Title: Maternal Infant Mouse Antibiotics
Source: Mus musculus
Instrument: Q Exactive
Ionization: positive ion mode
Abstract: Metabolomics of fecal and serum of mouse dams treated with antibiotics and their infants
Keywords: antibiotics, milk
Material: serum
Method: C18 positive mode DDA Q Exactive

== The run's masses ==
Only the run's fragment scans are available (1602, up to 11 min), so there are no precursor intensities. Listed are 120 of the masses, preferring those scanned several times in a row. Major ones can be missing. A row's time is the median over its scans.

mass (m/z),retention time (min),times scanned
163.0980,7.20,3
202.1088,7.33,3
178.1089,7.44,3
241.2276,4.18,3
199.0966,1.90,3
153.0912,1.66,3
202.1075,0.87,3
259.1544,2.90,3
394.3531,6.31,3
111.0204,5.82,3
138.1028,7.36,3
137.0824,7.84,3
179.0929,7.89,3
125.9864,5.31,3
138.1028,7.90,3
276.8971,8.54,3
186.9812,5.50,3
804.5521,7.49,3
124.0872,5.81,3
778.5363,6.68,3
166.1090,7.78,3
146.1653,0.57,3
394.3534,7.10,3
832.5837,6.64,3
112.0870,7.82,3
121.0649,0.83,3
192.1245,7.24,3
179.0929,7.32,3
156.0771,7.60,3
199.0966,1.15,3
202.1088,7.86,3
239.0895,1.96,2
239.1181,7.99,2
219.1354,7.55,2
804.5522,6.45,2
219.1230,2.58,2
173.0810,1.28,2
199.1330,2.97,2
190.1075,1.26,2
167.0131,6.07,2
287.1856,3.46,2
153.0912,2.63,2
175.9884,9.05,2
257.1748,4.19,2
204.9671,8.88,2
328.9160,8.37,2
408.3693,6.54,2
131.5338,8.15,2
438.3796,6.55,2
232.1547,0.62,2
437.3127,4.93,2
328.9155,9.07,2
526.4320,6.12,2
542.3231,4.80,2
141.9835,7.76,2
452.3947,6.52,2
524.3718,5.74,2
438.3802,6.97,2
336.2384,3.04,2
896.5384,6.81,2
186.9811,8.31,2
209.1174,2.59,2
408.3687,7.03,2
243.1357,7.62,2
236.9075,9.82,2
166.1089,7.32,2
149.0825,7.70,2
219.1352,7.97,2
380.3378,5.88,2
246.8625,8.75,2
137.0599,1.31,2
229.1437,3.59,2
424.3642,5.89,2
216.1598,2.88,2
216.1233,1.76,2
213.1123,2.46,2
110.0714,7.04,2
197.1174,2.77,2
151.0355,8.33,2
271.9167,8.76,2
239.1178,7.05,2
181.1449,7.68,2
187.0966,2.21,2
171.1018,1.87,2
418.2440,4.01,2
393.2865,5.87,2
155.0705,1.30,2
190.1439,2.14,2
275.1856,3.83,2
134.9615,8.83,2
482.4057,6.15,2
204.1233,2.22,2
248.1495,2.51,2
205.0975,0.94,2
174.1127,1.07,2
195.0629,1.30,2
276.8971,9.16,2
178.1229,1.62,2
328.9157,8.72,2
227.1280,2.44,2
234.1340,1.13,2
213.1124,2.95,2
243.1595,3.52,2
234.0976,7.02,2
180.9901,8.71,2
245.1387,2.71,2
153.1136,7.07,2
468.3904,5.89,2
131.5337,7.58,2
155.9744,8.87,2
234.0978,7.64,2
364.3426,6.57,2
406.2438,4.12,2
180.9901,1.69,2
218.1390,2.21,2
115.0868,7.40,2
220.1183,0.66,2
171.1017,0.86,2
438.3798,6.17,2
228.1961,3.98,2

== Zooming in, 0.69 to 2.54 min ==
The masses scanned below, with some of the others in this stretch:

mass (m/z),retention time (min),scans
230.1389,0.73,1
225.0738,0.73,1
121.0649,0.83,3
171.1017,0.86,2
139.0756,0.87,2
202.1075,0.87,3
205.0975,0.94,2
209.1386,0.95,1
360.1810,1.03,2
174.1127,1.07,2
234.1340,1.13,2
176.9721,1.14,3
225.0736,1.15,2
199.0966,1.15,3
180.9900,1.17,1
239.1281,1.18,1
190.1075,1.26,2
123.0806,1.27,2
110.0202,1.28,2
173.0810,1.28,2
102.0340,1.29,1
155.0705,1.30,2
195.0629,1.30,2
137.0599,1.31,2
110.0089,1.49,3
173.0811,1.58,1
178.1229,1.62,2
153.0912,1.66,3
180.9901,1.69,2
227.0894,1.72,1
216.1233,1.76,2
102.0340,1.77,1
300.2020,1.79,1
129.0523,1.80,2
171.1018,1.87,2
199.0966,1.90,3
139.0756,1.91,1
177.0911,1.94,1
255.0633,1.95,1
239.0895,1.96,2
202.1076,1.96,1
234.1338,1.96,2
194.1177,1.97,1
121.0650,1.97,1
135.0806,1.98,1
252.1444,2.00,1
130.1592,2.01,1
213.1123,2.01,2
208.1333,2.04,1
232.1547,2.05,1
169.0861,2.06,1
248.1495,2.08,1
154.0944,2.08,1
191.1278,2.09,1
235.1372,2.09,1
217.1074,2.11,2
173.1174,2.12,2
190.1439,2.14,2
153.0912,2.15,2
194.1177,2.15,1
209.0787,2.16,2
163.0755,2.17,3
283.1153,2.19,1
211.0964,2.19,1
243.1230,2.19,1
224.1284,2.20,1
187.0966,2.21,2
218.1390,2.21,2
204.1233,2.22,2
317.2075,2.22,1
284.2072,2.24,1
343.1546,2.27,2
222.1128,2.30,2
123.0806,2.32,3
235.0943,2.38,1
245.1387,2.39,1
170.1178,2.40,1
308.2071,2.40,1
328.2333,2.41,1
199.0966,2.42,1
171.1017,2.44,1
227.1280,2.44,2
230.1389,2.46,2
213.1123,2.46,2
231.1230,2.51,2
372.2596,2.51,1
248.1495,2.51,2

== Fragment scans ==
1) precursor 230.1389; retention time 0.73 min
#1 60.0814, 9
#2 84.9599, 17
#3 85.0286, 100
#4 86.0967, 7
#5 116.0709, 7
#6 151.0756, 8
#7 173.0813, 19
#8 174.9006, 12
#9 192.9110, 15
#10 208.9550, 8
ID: Tentative composition C11H20NO4+. Confidence 0.53.
Fragment ions:
- m/z 60.0814 C3H10N+
- m/z 85.0286 C4H5O2+
- m/z 86.0967 C5H12N+
- m/z 116.0709 C5H10NO2+
- m/z 151.0756 C9H11O2+
- m/z 173.0813 C8H13O4+ (C3H7N lost)

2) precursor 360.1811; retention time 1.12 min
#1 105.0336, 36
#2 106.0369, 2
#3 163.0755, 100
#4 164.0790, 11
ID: Tentatively Di(propylene glycol) dibenzoate, CC(COCC(C)OC(=O)c1ccccc1)OC(=O)c1ccccc1 (C20H22O5, [M+NH4]+). Confidence 0.63. Likely class: Benzene and substituted derivatives.
Possible structures for C20H22O5 [M+NH4]+ (probability):
- Di(propylene glycol) dibenzoate, CC(COCC(C)OC(=O)c1ccccc1)OC(=O)c1ccccc1 (0.63)
- 2-(2-benzoyloxypropoxy)propyl benzoate, CC(COC(=O)c1ccccc1)OCC(C)OC(=O)c1ccccc1 (0.14)
- 2-(1-benzoyloxypropan-2-yloxy)propyl benzoate, CC(COC(=O)c1ccccc1)OC(C)COC(=O)c1ccccc1 (0.06)
- 3-(3-benzoyloxypropoxy)propyl benzoate, O=C(OCCCOCCCOC(=O)c1ccccc1)c1ccccc1 (0.04)
- something else (0.13)
Fragment ions:
- m/z 105.0336 C7H5O+
- m/z 163.0755 C10H11O2+

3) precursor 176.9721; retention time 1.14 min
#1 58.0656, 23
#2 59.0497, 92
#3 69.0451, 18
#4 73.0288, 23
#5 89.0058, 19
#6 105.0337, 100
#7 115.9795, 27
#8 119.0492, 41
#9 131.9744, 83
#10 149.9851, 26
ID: Probably not a sample metabolite as such: iron adduct ion, FeC3H7NO4+. This scan alone may not settle the call. Confidence 0.93.

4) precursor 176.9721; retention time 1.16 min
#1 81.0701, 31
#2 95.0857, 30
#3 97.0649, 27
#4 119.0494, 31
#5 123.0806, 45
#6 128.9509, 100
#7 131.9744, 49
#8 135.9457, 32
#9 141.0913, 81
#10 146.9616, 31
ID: Probably not a sample metabolite as such: iron adduct ion, FeC3H7NO4+. Confidence 0.94.

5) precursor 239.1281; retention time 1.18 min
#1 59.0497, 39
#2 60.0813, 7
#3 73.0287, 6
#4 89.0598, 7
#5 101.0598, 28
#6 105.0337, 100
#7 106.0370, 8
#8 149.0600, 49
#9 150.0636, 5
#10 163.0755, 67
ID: Likely formula C13H18O4 ([M+H]+, ion C13H19O4+). Confidence 0.71.
Fragment ions:
- m/z 59.0497 C3H7O+
- m/z 73.0287 C3H5O2+
- m/z 89.0598 C4H9O2+
- m/z 101.0598 C5H9O2+
- m/z 105.0337 C7H5O+
- m/z 149.0600 C9H9O2+ (C4H10O2 lost)
- m/z 163.0755 C10H11O2+ (C3H8O2 lost)

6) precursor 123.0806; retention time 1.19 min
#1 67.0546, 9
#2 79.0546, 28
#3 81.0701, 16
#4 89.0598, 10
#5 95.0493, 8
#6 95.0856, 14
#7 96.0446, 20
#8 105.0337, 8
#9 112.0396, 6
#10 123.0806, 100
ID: Likely formula C8H10O ([M+H]+, ion C8H11O+). Confidence 0.82.
Possible structures for C8H10O [M+H]+ (probability):
- 2-Phenylethanol, OCCc1ccccc1 (0.12)
- 1-Phenylethanol, CC(O)c1ccccc1 (0.05)
- 2-Ethylphenol, CCc1ccccc1O (0.05)
- something else (0.78)
Fragment ions:
- m/z 67.0546 C5H7+ (C3H4O lost)
- m/z 79.0546 C6H7+ (C2H4O lost)
- m/z 81.0701 C6H9+ (C2H2O lost)
- m/z 95.0493 C6H7O+ (C2H4 lost)
- m/z 95.0856 C7H11+ (CO lost)
- m/z 123.0806 C8H11O+ precursor

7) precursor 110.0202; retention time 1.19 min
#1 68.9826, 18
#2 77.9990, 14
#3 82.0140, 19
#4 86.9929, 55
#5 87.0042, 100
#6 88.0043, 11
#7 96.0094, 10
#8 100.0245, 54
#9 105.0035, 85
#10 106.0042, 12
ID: Reads as inorganic or metal-containing ion. Confidence 0.65.

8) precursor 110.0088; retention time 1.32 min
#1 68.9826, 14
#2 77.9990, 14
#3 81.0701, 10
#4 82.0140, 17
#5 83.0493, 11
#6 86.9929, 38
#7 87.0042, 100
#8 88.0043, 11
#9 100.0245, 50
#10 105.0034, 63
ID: Probably not a sample metabolite as such: magnesium adduct ion, MgC3H4NO2+. Confidence 0.96.

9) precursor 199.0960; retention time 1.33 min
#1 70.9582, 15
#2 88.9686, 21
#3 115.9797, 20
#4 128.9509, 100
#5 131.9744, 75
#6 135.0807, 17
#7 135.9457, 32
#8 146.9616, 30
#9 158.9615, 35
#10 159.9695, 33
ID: Likely formula C10H14O4 ([M+H]+, ion C10H15O4+). Some main peaks are unassigned, so the spectrum may be mixed.

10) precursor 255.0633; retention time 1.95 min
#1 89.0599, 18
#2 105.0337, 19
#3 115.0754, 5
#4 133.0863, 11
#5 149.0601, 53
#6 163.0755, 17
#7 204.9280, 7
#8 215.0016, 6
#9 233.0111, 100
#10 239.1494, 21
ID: Tentative composition C10H16KO5+. Another ion of the same compound would help confirm this. Some main peaks are unassigned, so the spectrum may be mixed.

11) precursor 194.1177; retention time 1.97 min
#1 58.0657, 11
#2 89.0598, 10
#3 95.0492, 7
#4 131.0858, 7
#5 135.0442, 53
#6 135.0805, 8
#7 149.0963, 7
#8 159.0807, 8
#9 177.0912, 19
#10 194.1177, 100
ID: Tentative composition C11H16NO2+. Confidence 0.66.
Possible structures for C11H16NO2 [M]+ (probability):
- (3-carboxyphenyl)methyl-trimethylazanium, C[N+](C)(C)Cc1cccc(C(=O)O)c1 (0.35)
- (4-carboxyphenyl)methyl-trimethylazanium, C[N+](C)(C)Cc1ccc(C(=O)O)cc1 (0.05)
- something else (0.60)
Fragment ions:
- m/z 58.0657 C3H8N+
- m/z 95.0492 C6H7O+ (C5H9NO lost)
- m/z 131.0858 C10H11+ (CH5NO2 lost)
- m/z 135.0442 C8H7O2+ (C3H9N lost)
- m/z 135.0805 C9H11O+ (C2H5NO lost)
- m/z 149.0963 C10H13O+ (CH3NO lost)
- m/z 159.0807 C11H11O+ (H2O + NH3 lost)
- m/z 177.0912 C11H13O2+ (NH3 lost)
- m/z 194.1177 C11H16NO2+ precursor

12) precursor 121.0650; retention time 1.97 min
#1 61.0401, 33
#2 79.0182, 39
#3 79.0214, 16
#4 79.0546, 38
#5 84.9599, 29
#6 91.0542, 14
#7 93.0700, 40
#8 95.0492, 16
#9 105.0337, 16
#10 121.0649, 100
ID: Ion formula C8H9O+; adduct and structure open.

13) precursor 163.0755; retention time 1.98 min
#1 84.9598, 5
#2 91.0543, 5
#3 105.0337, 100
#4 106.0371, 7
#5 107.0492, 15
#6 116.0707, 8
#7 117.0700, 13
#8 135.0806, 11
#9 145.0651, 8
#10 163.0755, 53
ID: Ion formula C10H11O2+; adduct and structure open. This scan alone may not settle the call. Confidence 0.98.
Possible structures for C10H10O2 [M+H]+ (probability):
- Allyl benzoate, C=CCOC(=O)c1ccccc1 (0.32)
- something else (0.68)
Fragment ions:
- m/z 91.0543 C7H7+ (C3H4O2 lost)
- m/z 105.0337 C7H5O+ (C3H6O lost)
- m/z 107.0492 C7H7O+ (C3H4O lost)
- m/z 117.0700 C9H9+ (CH2O2 lost)
- m/z 135.0806 C9H11O+ (CO lost)
- m/z 145.0651 C10H9O+ (H2O lost)
- m/z 163.0755 C10H11O2+ precursor

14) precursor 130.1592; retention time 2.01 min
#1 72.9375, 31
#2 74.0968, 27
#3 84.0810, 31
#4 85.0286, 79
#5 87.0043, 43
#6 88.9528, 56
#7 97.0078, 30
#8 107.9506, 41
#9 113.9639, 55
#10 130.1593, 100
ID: Tentative composition C8H20N+. This scan alone may not settle the call. Some main peaks are unassigned, so the spectrum may be mixed.

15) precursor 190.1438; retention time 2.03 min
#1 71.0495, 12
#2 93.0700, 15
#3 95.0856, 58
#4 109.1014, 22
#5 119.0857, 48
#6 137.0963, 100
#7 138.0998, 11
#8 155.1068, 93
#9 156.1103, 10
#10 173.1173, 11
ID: Ion formula C9H20NO3+; adduct and structure open. Confidence 1.00.
Fragment ions:
- m/z 71.0495 C4H7O+
- m/z 93.0700 C7H9+
- m/z 95.0856 C7H11+
- m/z 109.1014 C8H13+
- m/z 119.0857 C9H11+
- m/z 137.0963 C9H13O+ (2 H2O + NH3 lost)
- m/z 155.1068 C9H15O2+ (H2O + NH3 lost)
- m/z 173.1173 C9H17O3+ (NH3 lost)

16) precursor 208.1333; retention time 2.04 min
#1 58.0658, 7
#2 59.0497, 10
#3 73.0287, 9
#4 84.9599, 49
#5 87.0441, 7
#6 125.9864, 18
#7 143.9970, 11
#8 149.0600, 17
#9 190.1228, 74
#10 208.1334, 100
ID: Tentative composition C12H18NO2+. Another ion of the same compound would help confirm this. Confidence 0.80.
Fragment ions:
- m/z 58.0658 C3H8N+
- m/z 59.0497 C3H7O+
- m/z 73.0287 C3H5O2+
- m/z 87.0441 C4H7O2+
- m/z 149.0600 C9H9O2+ (C3H9N lost)
- m/z 190.1228 C12H16NO+ (H2O lost)
- m/z 208.1334 C12H18NO2+ precursor

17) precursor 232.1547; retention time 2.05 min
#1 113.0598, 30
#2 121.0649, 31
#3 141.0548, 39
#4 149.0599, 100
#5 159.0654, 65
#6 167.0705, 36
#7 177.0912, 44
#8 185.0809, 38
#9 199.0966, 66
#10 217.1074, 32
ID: Likely formula C11H18O4 ([M+NH4]+, ion C11H22NO4+). Some main peaks are unassigned, so the spectrum may be mixed.

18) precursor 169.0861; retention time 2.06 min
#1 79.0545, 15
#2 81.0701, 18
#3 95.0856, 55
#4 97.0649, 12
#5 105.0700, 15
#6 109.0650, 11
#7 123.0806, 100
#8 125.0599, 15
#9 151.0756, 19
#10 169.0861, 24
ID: Ion formula C9H13O3+; adduct and structure open. Confidence 1.00.
Fragment ions:
- m/z 79.0545 C6H7+ (C3H6O3 lost)
- m/z 81.0701 C6H9+ (C3H4O3 lost)
- m/z 95.0856 C7H11+ (C2H2O3 lost)
- m/z 97.0649 C6H9O+ (C3H4O2 lost)
- m/z 105.0700 C8H9+ (CH2O2 + H2O lost)
- m/z 109.0650 C7H9O+ (C2H4O2 lost)
- m/z 123.0806 C8H11O+ (CH2O2 lost)
- m/z 125.0599 C7H9O2+ (C2H4O lost)
- m/z 151.0756 C9H11O2+ (H2O lost)
- m/z 169.0861 C9H13O3+ precursor

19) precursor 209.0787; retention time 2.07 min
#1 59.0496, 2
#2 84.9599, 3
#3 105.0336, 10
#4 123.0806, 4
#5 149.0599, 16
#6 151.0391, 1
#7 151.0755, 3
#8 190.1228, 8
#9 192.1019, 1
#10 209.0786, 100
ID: Likely formula C9H14O4 ([M+Na]+, ion C9H14NaO4+). Another ion of the same compound would help confirm this. Confidence 0.91.
Fragment ions:
- m/z 59.0496 C3H7O+
- m/z 105.0336 C7H5O+
- m/z 123.0806 C8H11O+ (CH3NaO3 lost)
- m/z 149.0599 C9H9O2+
- m/z 151.0755 C9H11O2+
- m/z 209.0786 C9H14NaO4+ precursor

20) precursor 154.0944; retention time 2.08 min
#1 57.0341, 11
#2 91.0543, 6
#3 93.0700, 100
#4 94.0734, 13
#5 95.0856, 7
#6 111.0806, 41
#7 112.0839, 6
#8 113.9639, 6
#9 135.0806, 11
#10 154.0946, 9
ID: Ion formula C9H13O2+; adduct and structure open. What was isolated is the M+1 isotope of that ion. Confidence 0.97.

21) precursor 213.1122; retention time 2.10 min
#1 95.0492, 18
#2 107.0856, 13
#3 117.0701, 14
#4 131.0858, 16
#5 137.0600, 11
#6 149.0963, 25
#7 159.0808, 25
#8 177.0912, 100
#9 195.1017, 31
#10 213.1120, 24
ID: Ion formula C11H17O4+; adduct and structure open. Confidence 1.00.
Fragment ions:
- m/z 95.0492 C6H7O+
- m/z 107.0856 C8H11+
- m/z 117.0701 C9H9+
- m/z 131.0858 C10H11+
- m/z 137.0600 C8H9O2+ (C3H8O2 lost)
- m/z 149.0963 C10H13O+ (CH2O2 + H2O lost)
- m/z 159.0808 C11H11O+ (3 H2O lost)
- m/z 177.0912 C11H13O2+ (2 H2O lost)
- m/z 195.1017 C11H15O3+ (H2O lost)
- m/z 213.1120 C11H17O4+ precursor

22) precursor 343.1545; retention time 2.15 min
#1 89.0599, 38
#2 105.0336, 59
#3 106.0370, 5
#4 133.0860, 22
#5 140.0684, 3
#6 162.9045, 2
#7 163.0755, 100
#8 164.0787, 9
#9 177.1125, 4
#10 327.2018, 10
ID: Ion formula C20H23O5+; adduct and structure open. Confidence 1.00. Likely class: Benzene and substituted derivatives.
Fragment ions:
- m/z 105.0336 C7H5O+
- m/z 163.0755 C10H11O2+

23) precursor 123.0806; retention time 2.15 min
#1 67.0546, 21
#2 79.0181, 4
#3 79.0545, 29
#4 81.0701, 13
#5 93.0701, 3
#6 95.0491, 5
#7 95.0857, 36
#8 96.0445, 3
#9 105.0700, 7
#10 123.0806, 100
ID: Ion formula C8H11O+; adduct and structure open. Confidence 1.00.
Fragment ions:
- m/z 67.0546 C5H7+ (C3H4O lost)
- m/z 79.0181 C5H3O+ (C3H8 lost)
- m/z 79.0545 C6H7+ (C2H4O lost)
- m/z 81.0701 C6H9+ (C2H2O lost)
- m/z 93.0701 C7H9+ (CH2O lost)
- m/z 95.0491 C6H7O+ (C2H4 lost)
- m/z 95.0857 C7H11+ (CO lost)
- m/z 105.0700 C8H9+ (H2O lost)
- m/z 123.0806 C8H11O+ precursor

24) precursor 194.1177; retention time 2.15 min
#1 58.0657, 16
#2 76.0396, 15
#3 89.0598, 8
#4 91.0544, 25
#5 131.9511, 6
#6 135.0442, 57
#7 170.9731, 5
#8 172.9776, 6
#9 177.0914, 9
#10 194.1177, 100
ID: Ion formula C11H16NO2+; adduct and structure open. Confidence 1.00.
Fragment ions:
- m/z 58.0657 C3H8N+
- m/z 76.0396 C2H6NO2+
- m/z 91.0544 C7H7+
- m/z 135.0442 C8H7O2+ (C3H9N lost)
- m/z 177.0914 C11H13O2+ (NH3 lost)
- m/z 194.1177 C11H16NO2+ precursor

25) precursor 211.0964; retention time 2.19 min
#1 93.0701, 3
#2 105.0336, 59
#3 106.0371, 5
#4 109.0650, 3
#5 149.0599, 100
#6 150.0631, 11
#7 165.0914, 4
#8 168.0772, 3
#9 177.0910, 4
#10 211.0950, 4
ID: Likely formula C11H14O4 ([M+H]+, ion C11H15O4+). Confidence 0.97.
Possible structures for C11H14O4 [M+H]+ (probability):
- 2-(2-Hydroxyethoxy)ethyl benzoate, O=C(OCCOCCO)c1ccccc1 (0.55)
- something else (0.45)
Fragment ions:
- m/z 105.0336 C7H5O+
- m/z 149.0599 C9H9O2+ (C2H6O2 lost)
- m/z 211.0950 C11H15O4+ precursor

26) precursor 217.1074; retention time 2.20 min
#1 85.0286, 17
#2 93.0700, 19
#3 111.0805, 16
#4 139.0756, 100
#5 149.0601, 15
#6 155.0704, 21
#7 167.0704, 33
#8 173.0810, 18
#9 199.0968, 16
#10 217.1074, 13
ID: Ion formula C10H17O5+; adduct and structure open. Confidence 0.95.
Fragment ions:
- m/z 85.0286 C4H5O2+
- m/z 93.0700 C7H9+
- m/z 111.0805 C7H11O+
- m/z 139.0756 C8H11O2+ (C2H6O3 lost)
- m/z 149.0601 C9H9O2+
- m/z 155.0704 C8H11O3+ (C2H6O2 lost)
- m/z 167.0704 C9H11O3+
- m/z 173.0810 C8H13O4+ (C2H4O lost)
- m/z 199.0968 C10H15O4+ (H2O lost)
- m/z 217.1074 C10H17O5+ precursor

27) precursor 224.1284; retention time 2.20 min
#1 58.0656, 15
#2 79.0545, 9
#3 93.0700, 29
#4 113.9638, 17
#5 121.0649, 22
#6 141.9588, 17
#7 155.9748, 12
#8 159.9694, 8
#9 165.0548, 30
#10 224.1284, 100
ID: Ion formula C12H18NO3+; adduct and structure open. Confidence 1.00.
Fragment ions:
- m/z 58.0656 C3H8N+
- m/z 79.0545 C6H7+
- m/z 93.0700 C7H9+
- m/z 121.0649 C8H9O+
- m/z 165.0548 C9H9O3+ (C3H9N lost)
- m/z 224.1284 C12H18NO3+ precursor

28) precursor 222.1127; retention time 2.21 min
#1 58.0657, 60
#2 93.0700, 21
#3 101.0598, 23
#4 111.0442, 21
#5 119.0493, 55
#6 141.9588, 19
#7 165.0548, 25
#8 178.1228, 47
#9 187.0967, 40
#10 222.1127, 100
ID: Ion formula C12H16NO3+; adduct and structure open. Confidence 1.00.
Fragment ions:
- m/z 58.0657 C3H8N+
- m/z 93.0700 C7H9+
- m/z 101.0598 C5H9O2+
- m/z 111.0442 C6H7O2+
- m/z 119.0493 C8H7O+
- m/z 165.0548 C9H9O3+ (C3H7N lost)
- m/z 178.1228 C11H16NO+ (CO2 lost)
- m/z 222.1127 C12H16NO3+ precursor

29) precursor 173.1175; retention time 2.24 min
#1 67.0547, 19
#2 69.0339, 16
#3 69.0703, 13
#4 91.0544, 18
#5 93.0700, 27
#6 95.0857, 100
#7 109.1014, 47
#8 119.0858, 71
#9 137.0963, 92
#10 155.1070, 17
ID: Ion formula C9H17O3+; adduct and structure open. Confidence 0.99.
Fragment ions:
- m/z 67.0547 C5H7+
- m/z 69.0339 C4H5O+
- m/z 69.0703 C5H9+
- m/z 91.0544 C7H7+
- m/z 93.0700 C7H9+
- m/z 95.0857 C7H11+ (C2H6O3 lost)
- m/z 109.1014 C8H13+ (CH2O2 + H2O lost)
- m/z 119.0858 C9H11+ (3 H2O lost)
- m/z 137.0963 C9H13O+ (2 H2O lost)
- m/z 155.1070 C9H15O2+ (H2O lost)

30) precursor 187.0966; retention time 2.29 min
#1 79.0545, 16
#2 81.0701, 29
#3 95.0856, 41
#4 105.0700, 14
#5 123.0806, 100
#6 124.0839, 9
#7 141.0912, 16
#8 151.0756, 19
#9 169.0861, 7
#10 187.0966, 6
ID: This mass peaks at the same time as that of scan 19, and together they fit one molecule, C9H14O4, as [M+Na]+ there and [M+H]+ here. The ion is then C9H15O4+.
Fragment ions:
- m/z 79.0545 C6H7+
- m/z 81.0701 C6H9+
- m/z 95.0856 C7H11+ (C2H4O4 lost)
- m/z 105.0700 C8H9+
- m/z 123.0806 C8H11O+ (CH2O2 + H2O lost)
- m/z 141.0912 C8H13O2+ (CH2O2 lost)
- m/z 151.0756 C9H11O2+ (2 H2O lost)
- m/z 169.0861 C9H13O3+ (H2O lost)
- m/z 187.0966 C9H15O4+ precursor

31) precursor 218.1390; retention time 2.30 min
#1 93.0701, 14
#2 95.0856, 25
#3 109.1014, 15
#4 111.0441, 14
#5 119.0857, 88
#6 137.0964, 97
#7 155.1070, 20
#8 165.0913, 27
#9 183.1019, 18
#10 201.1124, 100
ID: Ion formula C10H20NO4+; adduct and structure open. Confidence 1.00.
Fragment ions:
- m/z 93.0701 C7H9+
- m/z 95.0856 C7H11+
- m/z 109.1014 C8H13+
- m/z 111.0441 C6H7O2+
- m/z 119.0857 C9H11+
- m/z 137.0964 C9H13O+
- m/z 155.1070 C9H15O2+ (CH5NO2 lost)
- m/z 165.0913 C10H13O2+ (2 H2O + NH3 lost)
- m/z 183.1019 C10H15O3+ (H2O + NH3 lost)
- m/z 201.1124 C10H17O4+ (NH3 lost)

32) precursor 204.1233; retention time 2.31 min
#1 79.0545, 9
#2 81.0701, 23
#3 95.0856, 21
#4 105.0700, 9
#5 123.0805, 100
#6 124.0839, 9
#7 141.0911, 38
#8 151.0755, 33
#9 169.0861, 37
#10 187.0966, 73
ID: This mass peaks at the same time as that of scan 19, and together they fit one molecule, C9H14O4, as [M+Na]+ there and [M+NH4]+ here. The ion is then C9H18NO4+.
Fragment ions:
- m/z 79.0545 C6H7+
- m/z 81.0701 C6H9+
- m/z 95.0856 C7H11+
- m/z 105.0700 C8H9+
- m/z 123.0805 C8H11O+
- m/z 141.0911 C8H13O2+ (CH5NO2 lost)
- m/z 151.0755 C9H11O2+ (2 H2O + NH3 lost)
- m/z 169.0861 C9H13O3+ (H2O + NH3 lost)
- m/z 187.0966 C9H15O4+ (NH3 lost)

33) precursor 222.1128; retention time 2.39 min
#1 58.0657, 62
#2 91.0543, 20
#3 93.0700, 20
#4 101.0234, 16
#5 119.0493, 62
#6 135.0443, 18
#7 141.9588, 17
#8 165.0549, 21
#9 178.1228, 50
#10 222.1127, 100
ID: Ion formula C12H16NO3+; adduct and structure open. Confidence 1.00.
Fragment ions:
- m/z 58.0657 C3H8N+
- m/z 91.0543 C7H7+
- m/z 93.0700 C7H9+
- m/z 101.0234 C4H5O3+
- m/z 119.0493 C8H7O+
- m/z 135.0443 C8H7O2+ (C4H9NO lost)
- m/z 165.0549 C9H9O3+ (C3H7N lost)
- m/z 178.1228 C11H16NO+ (CO2 lost)
- m/z 222.1127 C12H16NO3+ precursor

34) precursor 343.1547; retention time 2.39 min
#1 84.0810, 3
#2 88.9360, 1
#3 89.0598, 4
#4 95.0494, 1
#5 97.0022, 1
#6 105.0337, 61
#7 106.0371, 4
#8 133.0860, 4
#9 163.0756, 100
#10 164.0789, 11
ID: Tentatively Di(propylene glycol) dibenzoate, CC(COCC(C)OC(=O)c1ccccc1)OC(=O)c1ccccc1 (C20H22O5, [M+H]+). Confidence 0.61.
Possible structures for C20H22O5 [M+H]+ (probability):
- Di(propylene glycol) dibenzoate, CC(COCC(C)OC(=O)c1ccccc1)OC(=O)c1ccccc1 (0.61)
- 2-(2-benzoyloxypropoxy)propyl benzoate, CC(COC(=O)c1ccccc1)OCC(C)OC(=O)c1ccccc1 (0.11)
- 3-(3-benzoyloxypropoxy)propyl benzoate, O=C(OCCCOCCCOC(=O)c1ccccc1)c1ccccc1 (0.10)
- 2-(1-benzoyloxypropan-2-yloxy)propyl benzoate, CC(COC(=O)c1ccccc1)OC(C)COC(=O)c1ccccc1 (0.09)
- something else (0.09)
Fragment ions:
- m/z 105.0337 C7H5O+
- m/z 163.0756 C10H11O2+

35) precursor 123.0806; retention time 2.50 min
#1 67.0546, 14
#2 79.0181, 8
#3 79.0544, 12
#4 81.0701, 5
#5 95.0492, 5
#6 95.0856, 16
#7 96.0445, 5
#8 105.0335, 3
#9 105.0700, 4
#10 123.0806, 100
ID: Ion formula C8H11O+; adduct and structure open. Possibly formed in the source. Confidence 1.00.
Fragment ions:
- m/z 67.0546 C5H7+ (C3H4O lost)
- m/z 79.0181 C5H3O+ (C3H8 lost)
- m/z 79.0544 C6H7+ (C2H4O lost)
- m/z 81.0701 C6H9+ (C2H2O lost)
- m/z 95.0492 C6H7O+ (C2H4 lost)
- m/z 95.0856 C7H11+ (CO lost)
- m/z 105.0700 C8H9+ (H2O lost)
- m/z 123.0806 C8H11O+ precursor

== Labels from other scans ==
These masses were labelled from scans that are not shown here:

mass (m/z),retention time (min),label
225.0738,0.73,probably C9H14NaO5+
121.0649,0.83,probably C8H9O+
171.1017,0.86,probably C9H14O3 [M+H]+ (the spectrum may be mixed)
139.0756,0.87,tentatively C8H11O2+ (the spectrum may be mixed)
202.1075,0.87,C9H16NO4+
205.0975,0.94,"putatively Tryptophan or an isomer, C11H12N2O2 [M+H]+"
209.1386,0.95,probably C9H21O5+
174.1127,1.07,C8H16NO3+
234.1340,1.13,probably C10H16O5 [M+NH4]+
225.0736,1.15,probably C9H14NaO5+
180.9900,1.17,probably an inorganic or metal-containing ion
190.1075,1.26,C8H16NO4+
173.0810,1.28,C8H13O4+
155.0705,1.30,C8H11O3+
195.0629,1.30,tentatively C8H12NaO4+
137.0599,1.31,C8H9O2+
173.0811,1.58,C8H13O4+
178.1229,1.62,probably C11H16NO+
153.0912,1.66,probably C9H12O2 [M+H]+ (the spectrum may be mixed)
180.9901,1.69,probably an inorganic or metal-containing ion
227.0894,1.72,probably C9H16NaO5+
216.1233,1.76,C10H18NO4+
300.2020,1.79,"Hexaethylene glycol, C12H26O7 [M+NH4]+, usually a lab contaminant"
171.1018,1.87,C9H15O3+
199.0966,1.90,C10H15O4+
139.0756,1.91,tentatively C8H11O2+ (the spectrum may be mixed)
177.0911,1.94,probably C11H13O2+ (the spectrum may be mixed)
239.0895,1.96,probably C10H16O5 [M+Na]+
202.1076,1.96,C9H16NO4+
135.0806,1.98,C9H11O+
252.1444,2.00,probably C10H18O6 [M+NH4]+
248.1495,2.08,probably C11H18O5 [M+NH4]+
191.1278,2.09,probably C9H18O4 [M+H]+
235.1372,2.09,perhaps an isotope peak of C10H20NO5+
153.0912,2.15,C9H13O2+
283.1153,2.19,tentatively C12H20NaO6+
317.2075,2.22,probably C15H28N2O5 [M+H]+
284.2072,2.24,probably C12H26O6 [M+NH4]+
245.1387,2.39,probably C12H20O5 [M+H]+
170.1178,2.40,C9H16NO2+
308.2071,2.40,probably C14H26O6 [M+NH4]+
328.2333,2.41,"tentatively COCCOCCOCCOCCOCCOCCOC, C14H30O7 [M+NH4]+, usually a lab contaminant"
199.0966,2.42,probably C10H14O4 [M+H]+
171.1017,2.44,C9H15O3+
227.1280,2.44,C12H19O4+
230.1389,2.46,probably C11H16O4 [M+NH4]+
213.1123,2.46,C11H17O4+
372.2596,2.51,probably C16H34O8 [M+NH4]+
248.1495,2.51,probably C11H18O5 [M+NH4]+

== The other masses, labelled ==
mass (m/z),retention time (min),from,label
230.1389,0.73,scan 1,tentatively C11H20NO4+
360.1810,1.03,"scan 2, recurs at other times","tentatively Di(propylene glycol) dibenzoate, C20H22O5 [M+NH4]+, usually a lab contaminant (perhaps background, or a peak's tail)"
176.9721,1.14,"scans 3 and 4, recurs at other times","probably an iron adduct ion (perhaps background, or a peak's tail)"
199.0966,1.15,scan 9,probably C10H14O4 [M+H]+ (the spectrum may be mixed)
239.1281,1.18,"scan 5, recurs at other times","probably C13H18O4 [M+H]+ (perhaps background, or a peak's tail)"
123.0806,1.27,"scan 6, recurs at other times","probably C8H10O [M+H]+ (perhaps background, or a peak's tail)"
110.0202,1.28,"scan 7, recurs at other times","probably an inorganic or metal-containing ion (perhaps background, or a peak's tail)"
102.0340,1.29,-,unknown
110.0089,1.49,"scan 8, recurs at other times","probably a magnesium adduct ion (perhaps background, or a peak's tail)"
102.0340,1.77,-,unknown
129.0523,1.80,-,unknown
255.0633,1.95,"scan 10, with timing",probably [M+K]+ of the molecule that gives 239.0895 (C10H16O5)
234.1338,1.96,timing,probably [M+NH4]+ of the molecule that gives 239.0895 (C10H16O5)
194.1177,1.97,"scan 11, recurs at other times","tentatively C11H16NO2+ (perhaps background, or a peak's tail)"
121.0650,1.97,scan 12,probably C8H9O+
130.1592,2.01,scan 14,tentatively C8H20N+ (the spectrum may be mixed)
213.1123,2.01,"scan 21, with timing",probably [M+H-H2O]+ of the molecule that gives 248.1495 (C11H18O5)
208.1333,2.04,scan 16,tentatively C12H18NO2+
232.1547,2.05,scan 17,probably C11H18O4 [M+NH4]+ (the spectrum may be mixed)
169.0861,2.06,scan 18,C9H13O3+
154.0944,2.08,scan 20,perhaps an isotope peak of C9H13O2+
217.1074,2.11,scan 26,C10H17O5+
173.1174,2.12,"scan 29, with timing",probably [M+H-H2O]+ of the molecule that gives 191.1278 (C9H18O4)
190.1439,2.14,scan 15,C9H20NO3+
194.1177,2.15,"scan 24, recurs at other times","C11H16NO2+ (perhaps background, or a peak's tail)"
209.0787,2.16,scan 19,probably C9H14O4 [M+Na]+
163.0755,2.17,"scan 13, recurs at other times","probably C10H11O2+ (perhaps background, or a peak's tail)"
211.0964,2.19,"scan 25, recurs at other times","probably C11H14O4 [M+H]+ (perhaps background, or a peak's tail)"
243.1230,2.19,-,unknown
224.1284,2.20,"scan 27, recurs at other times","C12H18NO3+ (perhaps background, or a peak's tail)"
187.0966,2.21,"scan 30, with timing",probably [M+H]+ of the molecule that gives 209.0787 (C9H14O4)
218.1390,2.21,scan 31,C10H20NO4+
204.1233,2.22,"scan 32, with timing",probably [M+NH4]+ of the molecule that gives 209.0787 (C9H14O4)
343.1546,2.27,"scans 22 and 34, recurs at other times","tentatively Di(propylene glycol) dibenzoate, C20H22O5 [M+H]+, usually a lab contaminant (perhaps background, or a peak's tail)"
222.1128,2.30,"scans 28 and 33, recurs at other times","C12H16NO3+ (perhaps background, or a peak's tail)"
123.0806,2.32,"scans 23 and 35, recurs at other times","C8H11O+ (perhaps background, or a peak's tail)"
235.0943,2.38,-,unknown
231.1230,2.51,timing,probably [M+H]+ of the molecule that gives 248.1495 (C11H18O5)

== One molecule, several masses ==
- At 1.96 min, 3 masses probably come from one molecule, C10H16O5: 239.0895 [M+Na]+, 234.1338 [M+NH4]+ and 255.0633 [M+K]+.
- At 2.08 min, 2 masses probably come from one molecule, C11H18O5: 248.1495 [M+NH4]+ and 213.1123 [M+H-H2O]+.
- At 2.09 min, 2 masses probably come from one molecule, C9H18O4: 191.1278 [M+H]+ and 173.1174 [M+H-H2O]+.
- At 2.16 min, 3 masses probably come from one molecule, C9H14O4: 209.0787 [M+Na]+, 187.0966 [M+H]+ and 204.1233 [M+NH4]+.
- At 2.51 min, 2 masses probably come from one molecule, C11H18O5: 248.1495 [M+NH4]+ and 231.1230 [M+H]+.